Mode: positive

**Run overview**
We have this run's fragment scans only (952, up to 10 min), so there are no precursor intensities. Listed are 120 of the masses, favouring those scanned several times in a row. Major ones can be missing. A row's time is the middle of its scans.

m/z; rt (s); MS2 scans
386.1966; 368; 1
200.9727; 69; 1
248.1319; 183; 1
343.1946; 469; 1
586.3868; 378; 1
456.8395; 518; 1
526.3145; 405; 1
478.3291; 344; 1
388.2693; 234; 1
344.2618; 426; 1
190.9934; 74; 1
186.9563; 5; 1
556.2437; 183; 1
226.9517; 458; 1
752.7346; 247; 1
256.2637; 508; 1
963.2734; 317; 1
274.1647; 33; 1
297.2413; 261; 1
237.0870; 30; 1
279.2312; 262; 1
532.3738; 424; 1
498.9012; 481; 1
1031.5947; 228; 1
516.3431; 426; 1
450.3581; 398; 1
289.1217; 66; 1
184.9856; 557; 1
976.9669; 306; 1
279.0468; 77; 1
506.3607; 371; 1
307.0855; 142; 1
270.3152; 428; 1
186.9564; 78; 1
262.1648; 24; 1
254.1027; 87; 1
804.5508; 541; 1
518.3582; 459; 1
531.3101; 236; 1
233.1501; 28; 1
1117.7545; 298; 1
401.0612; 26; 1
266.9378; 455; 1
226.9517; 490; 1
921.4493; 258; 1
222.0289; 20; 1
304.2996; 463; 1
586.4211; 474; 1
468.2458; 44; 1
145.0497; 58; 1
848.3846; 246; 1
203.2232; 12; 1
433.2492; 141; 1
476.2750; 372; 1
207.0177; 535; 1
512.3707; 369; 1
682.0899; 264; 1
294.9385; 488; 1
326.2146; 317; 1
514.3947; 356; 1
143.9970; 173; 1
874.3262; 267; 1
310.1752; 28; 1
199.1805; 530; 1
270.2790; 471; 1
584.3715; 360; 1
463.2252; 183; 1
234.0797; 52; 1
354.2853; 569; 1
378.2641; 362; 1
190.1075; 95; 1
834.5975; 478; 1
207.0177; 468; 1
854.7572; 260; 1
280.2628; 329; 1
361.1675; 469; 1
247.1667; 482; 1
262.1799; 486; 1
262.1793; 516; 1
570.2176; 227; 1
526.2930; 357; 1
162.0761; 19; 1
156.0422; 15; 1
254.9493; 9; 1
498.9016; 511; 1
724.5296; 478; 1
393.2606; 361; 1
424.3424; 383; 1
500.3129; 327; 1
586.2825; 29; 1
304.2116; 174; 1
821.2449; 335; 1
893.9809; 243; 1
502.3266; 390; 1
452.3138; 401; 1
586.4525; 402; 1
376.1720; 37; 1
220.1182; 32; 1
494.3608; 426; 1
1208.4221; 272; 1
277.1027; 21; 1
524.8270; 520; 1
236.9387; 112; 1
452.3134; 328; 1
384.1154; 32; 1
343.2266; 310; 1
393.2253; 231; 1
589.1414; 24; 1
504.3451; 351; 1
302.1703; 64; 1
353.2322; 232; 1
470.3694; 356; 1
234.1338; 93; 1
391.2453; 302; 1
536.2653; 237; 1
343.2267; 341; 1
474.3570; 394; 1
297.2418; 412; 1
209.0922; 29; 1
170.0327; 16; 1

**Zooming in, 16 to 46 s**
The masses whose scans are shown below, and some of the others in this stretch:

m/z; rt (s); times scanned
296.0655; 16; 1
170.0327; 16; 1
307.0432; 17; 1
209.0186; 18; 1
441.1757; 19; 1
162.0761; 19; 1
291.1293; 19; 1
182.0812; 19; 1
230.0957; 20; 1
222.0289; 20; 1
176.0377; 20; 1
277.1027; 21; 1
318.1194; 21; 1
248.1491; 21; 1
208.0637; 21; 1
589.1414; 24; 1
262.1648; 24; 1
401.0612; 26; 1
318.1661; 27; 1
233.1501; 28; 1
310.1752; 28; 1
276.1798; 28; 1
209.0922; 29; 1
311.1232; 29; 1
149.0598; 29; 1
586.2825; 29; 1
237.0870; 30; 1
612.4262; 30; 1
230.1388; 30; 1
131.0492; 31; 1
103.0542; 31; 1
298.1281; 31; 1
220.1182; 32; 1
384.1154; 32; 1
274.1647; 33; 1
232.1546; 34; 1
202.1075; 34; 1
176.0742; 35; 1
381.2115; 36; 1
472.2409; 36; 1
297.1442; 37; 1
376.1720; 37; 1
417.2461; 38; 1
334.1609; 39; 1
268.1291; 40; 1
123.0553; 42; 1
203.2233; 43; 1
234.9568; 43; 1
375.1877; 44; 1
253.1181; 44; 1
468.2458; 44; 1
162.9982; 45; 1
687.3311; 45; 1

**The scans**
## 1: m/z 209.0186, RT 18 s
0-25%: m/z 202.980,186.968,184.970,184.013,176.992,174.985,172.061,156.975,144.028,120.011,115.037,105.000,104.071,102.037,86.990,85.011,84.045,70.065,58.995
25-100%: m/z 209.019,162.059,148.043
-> Losses from the precursor: CH4O to 176.992. By mass alone: 84.045 C4H6NO+. Possible markers: 84.045 (glutamate or glutamine fragment).

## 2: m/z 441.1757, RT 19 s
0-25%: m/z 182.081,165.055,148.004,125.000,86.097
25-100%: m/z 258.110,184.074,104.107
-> By mass alone: 104.107 C5H14NO+, 86.097 C5H12N+. Possible markers: 104.107 (choline).

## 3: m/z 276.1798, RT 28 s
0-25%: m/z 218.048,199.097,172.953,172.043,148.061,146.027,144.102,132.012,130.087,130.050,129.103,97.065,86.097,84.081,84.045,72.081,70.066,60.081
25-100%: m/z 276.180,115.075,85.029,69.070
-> acylcarnitine; CAR 6:0;O; C13H25NO5; [M+H]+.
Peak formulas, by exact mass: 60.081 C3H10N+; 69.070 C5H9+; 70.066 C4H8N+; 72.081 C4H10N+; 84.045 C4H6NO+; 84.081 C5H10N+; 85.029 C4H5O2+; 86.097 C5H12N+; 97.065 C6H9O+; 115.075 C6H11O2+; 130.050 C5H8NO3+; 130.087 C6H12NO2+; 144.102 C7H14NO2+; 148.061 C5H10NO4+; 199.097 C10H15O4+; 276.180 C13H26NO5+ (precursor)

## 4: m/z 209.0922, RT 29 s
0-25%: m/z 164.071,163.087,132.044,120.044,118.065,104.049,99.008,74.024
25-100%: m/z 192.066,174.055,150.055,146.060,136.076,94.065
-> Putatively Kynurenine (C10H12N2O3, [M+H]+): C(=O)(O)C(N)CC(=O)c1ccccc1N. (Organic oxygen compounds > Organooxygen compounds).
Peak formulas, by exact mass: 74.024 C2H4NO2+; 94.065 C6H8N+ (piece *c1ccccc1N); 99.008 C4H3O3+; 104.049 C7H6N+; 118.065 C8H8N+ loss of C2H5NO3; 120.044 C7H6NO+ (piece *C(=O)c1ccccc1N); 132.044 C8H6NO+ loss of C2H7NO2; 136.076 C8H10NO+ (piece *CC(=O)c1ccccc1N); 146.060 C9H8NO+ loss of CH5NO2; 150.055 C8H8NO2+ loss of C2H5NO; 163.087 C9H11N2O+ loss of CH2O2; 164.071 C9H10NO2+ loss of CH3NO; 174.055 C10H8NO2+ loss of H2O + NH3; 192.066 C10H10NO3+ loss of NH3

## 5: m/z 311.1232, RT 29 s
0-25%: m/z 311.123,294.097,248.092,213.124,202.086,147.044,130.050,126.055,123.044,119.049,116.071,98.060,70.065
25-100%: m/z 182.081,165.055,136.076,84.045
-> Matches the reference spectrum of Glutamyltyrosine. Formula C14H18N2O6, ion [M+H]+, structure c1cc(O)ccc1CC(N=C(O)CCC(N)C(=O)O)C(=O)O. (Organic acids and derivatives / Carboxylic acids and derivatives).
Peak formulas, by exact mass: 84.045 C4H6NO+; 119.049 C8H7O+; 123.044 C7H7O2+; 130.050 C5H8NO3+; 136.076 C8H10NO+ tyrosine immonium; 147.044 C9H7O2+; 165.055 C9H9O3+ (piece *C(Cc1ccc(O)cc1)C(=O)O); 182.081 C9H12NO3+; 202.086 C12H12NO2+; 248.092 C13H14NO4+ loss of CH5NO2; 294.097 C14H16NO6+ loss of NH3; 311.123 C14H19N2O6+ (precursor)

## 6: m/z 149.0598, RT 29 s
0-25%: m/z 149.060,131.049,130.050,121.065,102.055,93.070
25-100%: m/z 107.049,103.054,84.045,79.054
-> Likely formula C9H8O2 ([M+H]+, ion C9H9O2+).
Peak formulas, by exact mass: 79.054 C6H7+ loss of C3H2O2; 93.070 C7H9+ loss of C2O2; 103.054 C8H7+ loss of CH2O2; 107.049 C7H7O+ loss of C2H2O; 121.065 C8H9O+ loss of CO; 131.049 C9H7O+ loss of H2O; 149.060 C9H9O2+ (precursor)

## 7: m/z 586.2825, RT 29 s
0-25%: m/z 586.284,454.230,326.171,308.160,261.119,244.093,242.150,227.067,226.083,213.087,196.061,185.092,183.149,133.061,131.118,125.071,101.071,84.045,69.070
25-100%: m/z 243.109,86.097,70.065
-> Likely formula C24H39N7O10 ([M+H]+, ion C24H40N7O10+). Class: Polypeptides.
Peak formulas, by exact mass: 69.070 C5H9+; 70.065 C4H8N+; 84.045 C4H6NO+; 86.097 C5H12N+; 101.071 C4H9N2O+; 125.071 C6H9N2O+; 131.118 C6H15N2O+; 133.061 C4H9N2O3+; 183.149 C10H19N2O+; 185.092 C8H13N2O3+; 196.061 C9H10NO4+; 213.087 C9H13N2O4+; 226.083 C9H12N3O4+; 227.067 C9H11N2O5+; 242.150 C11H20N3O3+; 243.109 C9H15N4O4+; 244.093 C9H14N3O5+; 261.119 C9H17N4O5+; 308.160 C15H22N3O4+; 326.171 C15H24N3O5+; 454.230 C20H32N5O7+; 586.284 C24H40N7O10+ (precursor)
Chance of each structure for C24H39N7O10 [M+H]+: 17% CCC(C)C(NC(=O)C1CCCN1C(=O)C(N)CC(=O)O)C(=O)NC(CCC(N)=O)C(=O)NC(CC(N)=O)C(=O)O (in silico); 83% something else

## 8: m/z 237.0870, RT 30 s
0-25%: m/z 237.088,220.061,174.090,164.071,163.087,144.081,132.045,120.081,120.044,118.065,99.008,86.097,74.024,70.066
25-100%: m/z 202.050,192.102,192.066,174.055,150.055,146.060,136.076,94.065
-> Putatively Formylkynurenine (C11H12N2O4, [M+H]+): NC(CC(=O)c1ccccc1NC=O)C(=O)O. Class: Organic oxygen compounds > Organooxygen compounds.
Peak formulas, by exact mass: 70.066 C4H8N+; 74.024 C2H4NO2+; 94.065 C6H8N+; 99.008 C4H3O3+; 118.065 C8H8N+; 120.044 C7H6NO+ (piece *c1ccccc1NC=O); 132.045 C8H6NO+; 136.076 C8H10NO+; 146.060 C9H8NO+ loss of C2H5NO3; 150.055 C8H8NO2+ (piece *C(=O)c1ccccc1NC=O); 163.087 C9H11N2O+ loss of C2H2O3; 164.071 C9H10NO2+ (piece *CC(=O)c1ccccc1NC=O); 174.055 C10H8NO2+ loss of CH5NO2; 192.066 C10H10NO3+ loss of CH3NO; 202.050 C11H8NO3+ loss of H2O + NH3; 220.061 C11H10NO4+ loss of NH3; 237.088 C11H13N2O4+ (precursor)

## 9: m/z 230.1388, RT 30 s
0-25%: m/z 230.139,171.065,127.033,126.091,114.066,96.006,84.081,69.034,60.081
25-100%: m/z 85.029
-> CAR 4:1, C11H19NO4, [M+H]+; acylcarnitine by its class-specific fragments. Double-bond position and branching are not determined.
Peak formulas, by exact mass: 60.081 C3H10N+; 69.034 C4H5O+; 84.081 C5H10N+; 85.029 C4H5O2+; 126.091 C7H12NO+; 171.065 C8H11O4+ loss of C3H9N; 230.139 C11H20NO4+ (precursor)

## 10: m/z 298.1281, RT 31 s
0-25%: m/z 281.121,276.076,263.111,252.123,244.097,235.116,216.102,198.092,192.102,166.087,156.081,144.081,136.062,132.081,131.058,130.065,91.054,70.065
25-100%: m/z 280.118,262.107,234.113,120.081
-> Level 3: related to the [M+H]+ ion of a known compound, O=CC(NC(Cc1ccccc1)C(=O)O)C(O)C(O)C(O)CO, with -CH2O (-30.0106 Da). That gives C14H19NO6 ([M+H]+). Treat the relationship as a lead only.
Peak formulas, by exact mass: 91.054 C7H7+; 120.081 C8H10N+; 130.065 C9H8N+; 132.081 C9H10N+; 144.081 C10H10N+; 156.081 C11H10N+; 166.087 C9H12NO2+; 192.102 C11H14NO2+; 198.092 C13H12NO+; 216.102 C13H14NO2+; 234.113 C13H16NO3+ loss of CH2O2 + H2O; 244.097 C14H14NO3+ loss of 3 H2O; 252.123 C13H18NO4+ loss of CH2O2; 262.107 C14H16NO4+ loss of 2 H2O; 280.118 C14H18NO5+ loss of H2O

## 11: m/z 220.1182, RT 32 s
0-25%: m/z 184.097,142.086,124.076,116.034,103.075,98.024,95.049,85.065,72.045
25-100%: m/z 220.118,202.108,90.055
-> pantothenic acid, C9H17NO5, [M+H]+, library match (level 2). SMILES CC(C)(CO)C(O)C(=O)NCCC(=O)O. (Organooxygen compounds).
Peak formulas, by exact mass: 72.045 C3H6NO+; 85.065 C5H9O+; 90.055 C3H8NO2+; 95.049 C6H7O+; 98.024 C4H4NO2+; 103.075 C5H11O2+ (piece *C(O)C(C)(C)CO); 116.034 C4H6NO3+ (piece *C(=O)NCCC(=O)O); 124.076 C7H10NO+; 142.086 C7H12NO2+ loss of C2H6O3; 184.097 C9H14NO3+ loss of 2 H2O; 202.108 C9H16NO4+ loss of H2O; 220.118 C9H18NO5+ (precursor)

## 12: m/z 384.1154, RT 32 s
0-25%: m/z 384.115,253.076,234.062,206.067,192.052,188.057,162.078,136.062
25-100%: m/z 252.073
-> Level 2: S-N6-succinyladenosine | C14H17N5O8 | [M+H]+ | O=C(O)CC(Nc1ncnc2c1ncn2C1OC(CO)C(O)C1O)C(=O)O. Class: Nucleosides, nucleotides, and analogues / Purine nucleosides.
Peak formulas, by exact mass: 136.062 C5H6N5+ protonated adenine; 162.078 C7H8N5+; 188.057 C8H6N5O+; 192.052 C7H6N5O2+; 206.067 C8H8N5O2+; 234.062 C9H8N5O3+; 252.073 C9H10N5O4+ (piece *n1cnc2c(NC(CC(=O)O)C(=O)O)ncnc21); 384.115 C14H18N5O8+ (precursor)

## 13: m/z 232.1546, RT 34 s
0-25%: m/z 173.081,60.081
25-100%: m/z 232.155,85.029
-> Fragments are those of a acylcarnitine. Mass fits CAR 4:0, C11H21NO4, as [M+H]+.
Peak formulas, by exact mass: 60.081 C3H10N+; 85.029 C4H5O2+; 173.081 C8H13O4+ loss of C3H9N; 232.155 C11H22NO4+ (precursor)

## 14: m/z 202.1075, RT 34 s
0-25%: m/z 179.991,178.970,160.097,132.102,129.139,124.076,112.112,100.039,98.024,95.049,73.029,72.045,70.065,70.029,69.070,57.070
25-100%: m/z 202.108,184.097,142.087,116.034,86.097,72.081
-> Appears at about the same time as scan 11, and together they fit one molecule, C9H17NO5, as [M+H]+ there and [M+H-H2O]+ here. That would make the ion C9H16NO4+.
Peak formulas, by exact mass: 57.070 C4H9+; 69.070 C5H9+; 70.029 C3H4NO+; 70.065 C4H8N+; 72.045 C3H6NO+; 72.081 C4H10N+; 73.029 C3H5O2+; 86.097 C5H12N+; 95.049 C6H7O+; 98.024 C4H4NO2+; 100.039 C4H6NO2+; 112.112 C7H14N+ loss of C2H2O4; 116.034 C4H6NO3+ loss of C5H10O; 124.076 C7H10NO+ loss of C2H6O3; 132.102 C6H14NO2+ loss of C3H2O2; 142.087 C7H12NO2+ loss of C2H4O2; 160.097 C7H14NO3+ loss of C2H2O; 184.097 C9H14NO3+ loss of H2O; 202.108 C9H16NO4+ (precursor)

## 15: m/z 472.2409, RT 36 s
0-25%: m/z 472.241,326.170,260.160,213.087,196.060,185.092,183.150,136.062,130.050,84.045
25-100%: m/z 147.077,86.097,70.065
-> Likely formula C20H33N5O8 ([M+H]+, ion C20H34N5O8+).
Peak formulas, by exact mass: 70.065 C4H8N+; 84.045 C4H6NO+; 86.097 C5H12N+; 130.050 C5H8NO3+; 136.062 C5H6N5+; 147.077 C5H11N2O3+; 183.150 C10H19N2O+; 185.092 C8H13N2O3+; 196.060 C9H10NO4+; 213.087 C9H13N2O4+; 260.160 C11H22N3O4+; 472.241 C20H34N5O8+ (precursor)
Chance of each structure for C20H33N5O8 [M+H]+: 11% CCC(C)C(NC(=O)C1CCCN1C(=O)C(N)CC(=O)O)C(=O)NC(CCC(N)=O)C(=O)O (in silico); 89% something else

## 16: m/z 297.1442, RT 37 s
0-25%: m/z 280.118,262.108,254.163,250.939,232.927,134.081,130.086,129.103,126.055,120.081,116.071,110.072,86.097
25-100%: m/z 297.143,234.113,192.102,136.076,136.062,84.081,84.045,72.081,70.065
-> Composition C14H21N2O5+; not identified further. Another ion of the same compound would help confirm this.
Peak formulas, by exact mass: 70.065 C4H8N+; 72.081 C4H10N+; 84.045 C4H6NO+; 84.081 C5H10N+; 86.097 C5H12N+; 116.071 C5H10NO2+; 120.081 C8H10N+; 126.055 C6H8NO2+; 129.103 C6H13N2O+; 130.086 C6H12NO2+; 134.081 C5H12NO3+; 136.076 C8H10NO+; 192.102 C11H14NO2+; 234.113 C13H16NO3+ loss of CH5NO2; 262.108 C14H16NO4+ loss of H2O + NH3; 280.118 C14H18NO5+ loss of NH3; 297.143 C14H21N2O5+ (precursor)

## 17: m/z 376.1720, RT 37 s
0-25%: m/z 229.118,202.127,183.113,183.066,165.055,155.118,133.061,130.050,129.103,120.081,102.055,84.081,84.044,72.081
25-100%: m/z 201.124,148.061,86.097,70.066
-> Likely formula C15H25N3O8 ([M+H]+, ion C15H26N3O8+).
Peak formulas, by exact mass: 70.066 C4H8N+; 72.081 C4H10N+; 84.044 C4H6NO+; 84.081 C5H10N+; 86.097 C5H12N+; 102.055 C4H8NO2+; 120.081 C8H10N+; 129.103 C6H13N2O+; 130.050 C5H8NO3+; 133.061 C4H9N2O3+; 148.061 C5H10NO4+; 155.118 C8H15N2O+; 165.055 C9H9O3+; 183.066 C9H11O4+; 183.113 C9H15N2O2+; 201.124 C9H17N2O3+; 229.118 C10H17N2O4+
Chance of each structure for C15H25N3O8 [M+H]+: 7% Asp-Ile-Glu, CCC(C)C(NC(=O)C(N)CC(=O)O)C(=O)NC(CCC(=O)O)C(=O)O; 5% Asp-Leu-Glu, CC(C)CC(NC(=O)C(N)CC(=O)O)C(=O)NC(CCC(=O)O)C(=O)O; 88% something else

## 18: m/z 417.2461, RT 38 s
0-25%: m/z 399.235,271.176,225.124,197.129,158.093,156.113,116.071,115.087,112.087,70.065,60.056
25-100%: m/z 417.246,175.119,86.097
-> Likely formula C17H32N6O6 ([M+H]+, ion C17H33N6O6+). Class: Polypeptides.
Peak formulas, by exact mass: 70.065 C4H8N+; 86.097 C5H12N+; 112.087 C5H10N3+; 115.087 C5H11N2O+; 116.071 C5H10NO2+; 156.113 C7H14N3O+; 158.093 C6H12N3O2+; 175.119 C6H15N4O2+; 197.129 C10H17N2O2+; 225.124 C11H17N2O3+; 271.176 C12H23N4O3+; 399.235 C17H31N6O5+ loss of H2O; 417.246 C17H33N6O6+ (precursor)

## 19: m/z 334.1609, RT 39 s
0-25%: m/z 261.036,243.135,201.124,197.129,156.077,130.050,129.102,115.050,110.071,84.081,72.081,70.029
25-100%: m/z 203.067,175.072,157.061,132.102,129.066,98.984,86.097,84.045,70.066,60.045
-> Likely formula C13H23N3O7 ([M+H]+, ion C13H24N3O7+). Class: Polypeptides.
Peak formulas, by exact mass: 60.045 C2H6NO+; 70.029 C3H4NO+; 70.066 C4H8N+; 72.081 C4H10N+; 84.045 C4H6NO+; 84.081 C5H10N+; 86.097 C5H12N+; 110.071 C5H8N3+; 115.050 C4H7N2O2+; 129.066 C5H9N2O2+; 129.102 C6H13N2O+; 130.050 C5H8NO3+; 132.102 C6H14NO2+; 156.077 C6H10N3O2+; 157.061 C6H9N2O3+; 175.072 C6H11N2O4+; 197.129 C10H17N2O2+; 201.124 C9H17N2O3+; 203.067 C7H11N2O5+; 243.135 C11H19N2O4+ loss of C2H5NO3

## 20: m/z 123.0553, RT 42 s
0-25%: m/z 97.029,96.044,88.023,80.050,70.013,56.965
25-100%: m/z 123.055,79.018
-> Likely formula C6H6N2O ([M+H]+, ion C6H7N2O+). Class: Pyridines and derivatives.
Peak formulas, by exact mass: 79.018 C5H3O+ loss of CH4N2; 80.050 C5H6N+ loss of HNCO; 96.044 C5H6NO+ loss of HCN; 123.055 C6H7N2O+ (precursor)
Chance of each structure for C6H6N2O [M+H]+: 42% Nicotinamide, NC(=O)c1cccnc1; 58% something else

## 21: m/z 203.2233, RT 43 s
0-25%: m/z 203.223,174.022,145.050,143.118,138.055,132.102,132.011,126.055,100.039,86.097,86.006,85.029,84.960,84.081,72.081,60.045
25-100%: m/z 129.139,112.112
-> C10H26N4, seen as [M+H]+; assigned to Spermine, NCCCNCCCCNCCCN. Class: Organonitrogen compounds.
Peak formulas, by exact mass: 72.081 C4H10N+; 84.081 C5H10N+; 86.097 C5H12N+; 129.139 C7H17N2+ (piece *CCCCNCCCN); 203.223 C10H27N4+ (precursor)
Chance of each structure for C10H26N4 [M+H]+: 95% Spermine, NCCCNCCCCNCCCN; 5% something else

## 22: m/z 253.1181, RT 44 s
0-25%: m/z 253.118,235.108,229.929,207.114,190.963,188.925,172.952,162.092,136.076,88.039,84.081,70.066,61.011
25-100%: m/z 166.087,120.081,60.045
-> [M+H]+ of C12H16N2O4. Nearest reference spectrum Ser-phe, O=C(NC(Cc1ccccc1)C(=O)O)C(N)CO; the fit is partial, so an isomer is as likely. (Organic acids and derivatives > Carboxylic acids and derivatives).
Peak formulas, by exact mass: 60.045 C2H6NO+; 70.066 C4H8N+; 84.081 C5H10N+; 88.039 C3H6NO2+; 120.081 C8H10N+; 136.076 C8H10NO+; 162.092 C10H12NO+ loss of C2H5NO3; 166.087 C9H12NO2+ loss of C3H5NO2; 207.114 C11H15N2O2+ loss of CH2O2; 235.108 C12H15N2O3+ loss of H2O; 253.118 C12H17N2O4+ (precursor)

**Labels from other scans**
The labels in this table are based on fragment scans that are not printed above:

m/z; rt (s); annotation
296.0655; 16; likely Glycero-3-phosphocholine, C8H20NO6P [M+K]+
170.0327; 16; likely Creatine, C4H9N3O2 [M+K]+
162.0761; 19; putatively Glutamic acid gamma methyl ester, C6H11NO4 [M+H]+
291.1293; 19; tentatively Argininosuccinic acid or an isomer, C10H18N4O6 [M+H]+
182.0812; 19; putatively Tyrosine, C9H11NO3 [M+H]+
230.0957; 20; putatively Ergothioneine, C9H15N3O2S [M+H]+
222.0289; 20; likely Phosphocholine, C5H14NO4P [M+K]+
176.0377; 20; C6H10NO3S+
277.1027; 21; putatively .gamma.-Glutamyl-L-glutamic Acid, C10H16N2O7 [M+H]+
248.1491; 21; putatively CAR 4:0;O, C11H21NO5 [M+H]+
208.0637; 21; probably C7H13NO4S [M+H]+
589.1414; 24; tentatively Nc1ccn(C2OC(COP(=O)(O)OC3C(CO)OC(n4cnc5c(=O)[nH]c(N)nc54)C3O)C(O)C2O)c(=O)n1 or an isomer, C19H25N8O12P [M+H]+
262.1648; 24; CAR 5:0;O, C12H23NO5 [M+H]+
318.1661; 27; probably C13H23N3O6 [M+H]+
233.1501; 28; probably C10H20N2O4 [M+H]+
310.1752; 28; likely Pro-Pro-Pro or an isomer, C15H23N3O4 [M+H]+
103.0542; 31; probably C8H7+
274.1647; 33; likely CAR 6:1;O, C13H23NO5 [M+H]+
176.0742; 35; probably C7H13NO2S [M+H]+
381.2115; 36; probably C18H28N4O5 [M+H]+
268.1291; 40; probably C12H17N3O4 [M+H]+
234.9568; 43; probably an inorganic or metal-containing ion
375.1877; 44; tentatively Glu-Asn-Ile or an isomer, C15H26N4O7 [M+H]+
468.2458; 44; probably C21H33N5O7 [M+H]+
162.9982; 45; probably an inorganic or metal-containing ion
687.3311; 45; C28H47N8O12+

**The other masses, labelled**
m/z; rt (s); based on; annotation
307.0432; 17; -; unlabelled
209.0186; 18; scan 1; unlabelled
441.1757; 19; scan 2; unlabelled
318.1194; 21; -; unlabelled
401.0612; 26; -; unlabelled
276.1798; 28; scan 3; CAR 6:0;O, C13H25NO5 [M+H]+
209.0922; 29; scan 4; putatively Kynurenine, C10H12N2O3 [M+H]+
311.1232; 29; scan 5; putatively Glutamyltyrosine, C14H18N2O6 [M+H]+
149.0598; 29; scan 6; probably C9H8O2 [M+H]+
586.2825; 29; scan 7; probably C24H39N7O10 [M+H]+
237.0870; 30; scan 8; putatively Formylkynurenine, C11H12N2O4 [M+H]+
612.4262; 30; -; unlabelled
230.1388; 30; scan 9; CAR 4:1, C11H19NO4 [M+H]+
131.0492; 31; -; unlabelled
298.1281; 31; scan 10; probably C14H19NO6 [M+H]+
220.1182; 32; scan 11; putatively pantothenic acid, C9H17NO5 [M+H]+
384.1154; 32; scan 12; putatively S-N6-succinyladenosine, C14H17N5O8 [M+H]+
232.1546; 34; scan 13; CAR 4:0, C11H21NO4 [M+H]+
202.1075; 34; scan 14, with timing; probably [M+H-H2O]+ of the molecule that gives 220.1182 (putatively pantothenic acid)
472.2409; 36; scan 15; probably C20H33N5O8 [M+H]+
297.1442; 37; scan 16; probably C14H21N2O5+
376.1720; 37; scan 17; probably C15H25N3O8 [M+H]+
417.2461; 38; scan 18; probably C17H32N6O6 [M+H]+
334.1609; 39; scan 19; probably C13H23N3O7 [M+H]+
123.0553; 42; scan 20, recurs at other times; probably C6H6N2O [M+H]+ (perhaps background, or a peak's tail)
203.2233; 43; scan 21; Spermine, C10H26N4 [M+H]+
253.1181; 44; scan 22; tentatively Ser-phe or an isomer, C12H16N2O4 [M+H]+

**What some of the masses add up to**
- At 32 s, 2 masses probably come from one molecule, putatively pantothenic acid (C9H17NO5): 220.1182 [M+H]+ and 202.1075 [M+H-H2O]+.